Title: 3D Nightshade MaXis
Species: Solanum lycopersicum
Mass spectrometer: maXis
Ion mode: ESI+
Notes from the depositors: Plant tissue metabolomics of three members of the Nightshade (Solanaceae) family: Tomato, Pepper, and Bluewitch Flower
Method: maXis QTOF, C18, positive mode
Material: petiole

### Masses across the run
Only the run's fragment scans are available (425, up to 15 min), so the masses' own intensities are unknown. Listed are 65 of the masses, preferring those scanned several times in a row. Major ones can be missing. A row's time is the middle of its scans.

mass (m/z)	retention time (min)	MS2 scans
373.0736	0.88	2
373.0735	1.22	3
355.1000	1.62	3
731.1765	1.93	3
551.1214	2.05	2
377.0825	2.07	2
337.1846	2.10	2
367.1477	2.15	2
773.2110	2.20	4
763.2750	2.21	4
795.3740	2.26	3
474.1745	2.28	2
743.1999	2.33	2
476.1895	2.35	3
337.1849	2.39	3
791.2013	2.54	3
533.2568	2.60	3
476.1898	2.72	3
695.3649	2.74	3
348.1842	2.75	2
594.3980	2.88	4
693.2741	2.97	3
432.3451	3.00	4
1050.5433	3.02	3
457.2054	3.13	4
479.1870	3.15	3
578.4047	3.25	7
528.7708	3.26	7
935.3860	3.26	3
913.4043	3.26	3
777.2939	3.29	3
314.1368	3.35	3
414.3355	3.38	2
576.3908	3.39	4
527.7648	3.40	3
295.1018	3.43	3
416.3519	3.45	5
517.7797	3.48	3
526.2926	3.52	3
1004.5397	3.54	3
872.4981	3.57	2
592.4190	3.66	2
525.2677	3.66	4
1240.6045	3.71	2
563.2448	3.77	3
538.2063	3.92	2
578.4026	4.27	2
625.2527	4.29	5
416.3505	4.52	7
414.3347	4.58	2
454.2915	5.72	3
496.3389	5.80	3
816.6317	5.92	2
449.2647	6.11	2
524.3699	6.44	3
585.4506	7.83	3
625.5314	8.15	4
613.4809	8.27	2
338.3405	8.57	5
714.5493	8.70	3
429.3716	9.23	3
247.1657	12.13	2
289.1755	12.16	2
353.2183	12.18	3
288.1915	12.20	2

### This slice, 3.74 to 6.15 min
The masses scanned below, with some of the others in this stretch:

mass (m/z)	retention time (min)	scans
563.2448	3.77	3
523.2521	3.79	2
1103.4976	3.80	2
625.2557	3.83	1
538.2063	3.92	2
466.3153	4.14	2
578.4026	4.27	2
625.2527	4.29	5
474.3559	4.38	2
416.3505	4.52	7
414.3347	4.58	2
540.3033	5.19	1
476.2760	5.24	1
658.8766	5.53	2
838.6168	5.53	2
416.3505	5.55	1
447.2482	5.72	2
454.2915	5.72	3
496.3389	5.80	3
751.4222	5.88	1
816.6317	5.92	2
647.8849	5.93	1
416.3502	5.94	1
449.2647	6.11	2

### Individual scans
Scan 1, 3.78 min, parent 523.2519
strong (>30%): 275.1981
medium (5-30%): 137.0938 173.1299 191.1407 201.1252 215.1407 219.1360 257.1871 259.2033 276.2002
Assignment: Tentative composition C27H39O10+. Confidence 0.65.
Chance of each structure for C27H38O10 [M+H]+: CC(C=CC1=C(C)C(=O)CCC1(C)C)=CC=CC(C)OC1OC(COC(=O)CC(=O)O)C(O)C(O)C1O (in silico) 12% | something else 88%
Assigned peaks: m/z 191.1407 C13H19O+ | m/z 201.1252 C14H17O+ | m/z 215.1407 C15H19O+ | m/z 219.1360 C14H19O2+ | m/z 257.1871 C18H25O+ | m/z 259.2033 C18H27O+ | m/z 275.1981 C18H27O2+

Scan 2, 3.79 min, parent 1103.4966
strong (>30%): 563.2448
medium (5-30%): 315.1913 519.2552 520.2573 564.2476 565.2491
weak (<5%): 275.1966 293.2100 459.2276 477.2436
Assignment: Tentative composition C54H80NaO22+. Much of the strong signal is not assigned to this ion.

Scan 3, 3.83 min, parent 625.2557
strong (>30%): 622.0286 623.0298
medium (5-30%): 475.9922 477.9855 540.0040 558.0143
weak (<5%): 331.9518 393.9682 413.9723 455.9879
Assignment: Tentative composition C36H37N2O8+. Much of the strong signal is not assigned to this ion.

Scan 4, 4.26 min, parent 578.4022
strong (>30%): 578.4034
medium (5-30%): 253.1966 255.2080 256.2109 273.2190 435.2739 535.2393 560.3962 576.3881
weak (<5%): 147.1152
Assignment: Composition C33H56NO7+; not identified further. This scan alone may not settle the call.

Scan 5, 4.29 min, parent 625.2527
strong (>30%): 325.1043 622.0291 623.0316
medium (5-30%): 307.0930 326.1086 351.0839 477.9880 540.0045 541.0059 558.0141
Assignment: Composition C36H37N2O8+; not identified further. Much of the strong signal is not assigned to this ion.

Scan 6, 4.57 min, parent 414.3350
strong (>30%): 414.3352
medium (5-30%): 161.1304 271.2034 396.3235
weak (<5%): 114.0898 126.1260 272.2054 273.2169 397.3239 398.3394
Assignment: [M+H]+ of C27H43NO2; best candidate, uncertain: Solasodine, CC1CCC2(NC1)OC1CC3C4CC=C5CC(O)CCC5(C)C4CCC3(C)C1C2C. Confidence 0.59. Likely class: Steroids and steroid derivatives.
Chance of each structure for C27H43NO2 [M+H]+: Solasodine, CC1CCC2(NC1)OC1CC3C4CC=C5CC(O)CCC5(C)C4CCC3(C)C1C2C 59% | CC1CCC2(NC1)OC1CC3C4CCC5CCC=C(O)C5(C)C4CCC3(C)C1C2C 6% | something else 35%
Assigned peaks: m/z 114.0898 C6H12NO+ | m/z 126.1260 C8H16N+ | m/z 161.1304 C12H17+ | m/z 271.2034 C19H27O+ | m/z 396.3235 C27H42NO+ loss of H2O | m/z 414.3352 precursor

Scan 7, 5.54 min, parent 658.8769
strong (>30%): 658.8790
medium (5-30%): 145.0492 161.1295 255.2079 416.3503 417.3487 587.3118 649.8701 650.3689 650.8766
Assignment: Unassigned.

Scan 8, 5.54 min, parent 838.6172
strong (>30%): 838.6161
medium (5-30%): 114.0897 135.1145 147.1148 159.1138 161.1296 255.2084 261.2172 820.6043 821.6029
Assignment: Losses from the precursor: H2O to 820.6043. Small ions: 147.1148 C11H15+.

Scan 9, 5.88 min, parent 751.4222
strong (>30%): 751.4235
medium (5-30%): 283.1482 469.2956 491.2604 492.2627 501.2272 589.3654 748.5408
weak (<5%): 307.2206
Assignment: Losses from the precursor: C6H10O5 to 589.3654. Candidate ion formulas, none certain: C38H64NaO13+, score 0.40.

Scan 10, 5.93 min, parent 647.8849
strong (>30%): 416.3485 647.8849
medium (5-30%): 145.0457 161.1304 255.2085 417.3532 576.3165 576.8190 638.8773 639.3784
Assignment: Small ions: 161.1304 C12H17+.

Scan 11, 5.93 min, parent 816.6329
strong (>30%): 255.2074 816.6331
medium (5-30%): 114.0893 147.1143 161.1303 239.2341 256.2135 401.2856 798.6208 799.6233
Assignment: Losses from the precursor: H2O to 798.6208.

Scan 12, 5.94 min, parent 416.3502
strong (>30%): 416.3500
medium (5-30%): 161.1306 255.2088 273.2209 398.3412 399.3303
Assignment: Composition C27H46NO2+; not identified further.

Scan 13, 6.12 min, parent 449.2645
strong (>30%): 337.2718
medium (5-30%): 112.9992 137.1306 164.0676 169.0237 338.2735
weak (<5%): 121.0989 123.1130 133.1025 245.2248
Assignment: [M+H]+ of C22H41O7P; a weak lead is CCCCCC=CCC=CCCCCCCCC(=O)OCC(O)COP(=O)(O)OC or something close to it. Confidence 0.59. Likely class: Glycerophospholipids.
Assigned peaks: m/z 112.9992 CH6O4P+ | m/z 137.1306 C10H17+ | m/z 245.2248 C18H29+ | m/z 337.2718 C21H37O3+

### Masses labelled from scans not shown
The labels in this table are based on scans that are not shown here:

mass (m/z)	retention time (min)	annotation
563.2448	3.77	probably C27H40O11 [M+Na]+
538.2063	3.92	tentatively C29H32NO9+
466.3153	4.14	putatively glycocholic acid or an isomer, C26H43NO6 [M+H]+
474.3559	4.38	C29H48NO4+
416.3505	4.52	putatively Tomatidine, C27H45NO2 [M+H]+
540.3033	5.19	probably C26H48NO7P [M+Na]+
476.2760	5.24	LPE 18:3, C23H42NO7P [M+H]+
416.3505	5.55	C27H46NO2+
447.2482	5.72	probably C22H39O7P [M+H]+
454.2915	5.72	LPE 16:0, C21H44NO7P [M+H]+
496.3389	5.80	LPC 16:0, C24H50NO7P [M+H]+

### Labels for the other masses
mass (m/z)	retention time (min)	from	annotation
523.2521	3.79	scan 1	tentatively C27H39O10+
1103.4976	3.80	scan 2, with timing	probably [2M+Na]+ of the molecule that gives 563.2448 (C27H40O11)
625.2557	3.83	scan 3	tentatively C36H37N2O8+ (the spectrum may be mixed)
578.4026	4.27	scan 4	probably C33H56NO7+
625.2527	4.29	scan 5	probably C36H37N2O8+ (the spectrum may be mixed)
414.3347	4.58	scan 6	tentatively Solasodine, C27H43NO2 [M+H]+
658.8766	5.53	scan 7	no label
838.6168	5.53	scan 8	no label
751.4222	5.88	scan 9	no label
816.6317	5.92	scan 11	no label
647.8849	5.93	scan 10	no label
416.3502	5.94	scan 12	probably C27H46NO2+
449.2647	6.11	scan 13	tentatively CCCCCC=CCC=CCCCCCCCC(=O)OCC(O)COP(=O)(O)OC or an isomer, C22H41O7P [M+H]+

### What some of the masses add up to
- At 3.77 min, 2 masses probably come from one molecule, C27H40O11: 563.2448 [M+Na]+ and 1103.4976 [2M+Na]+.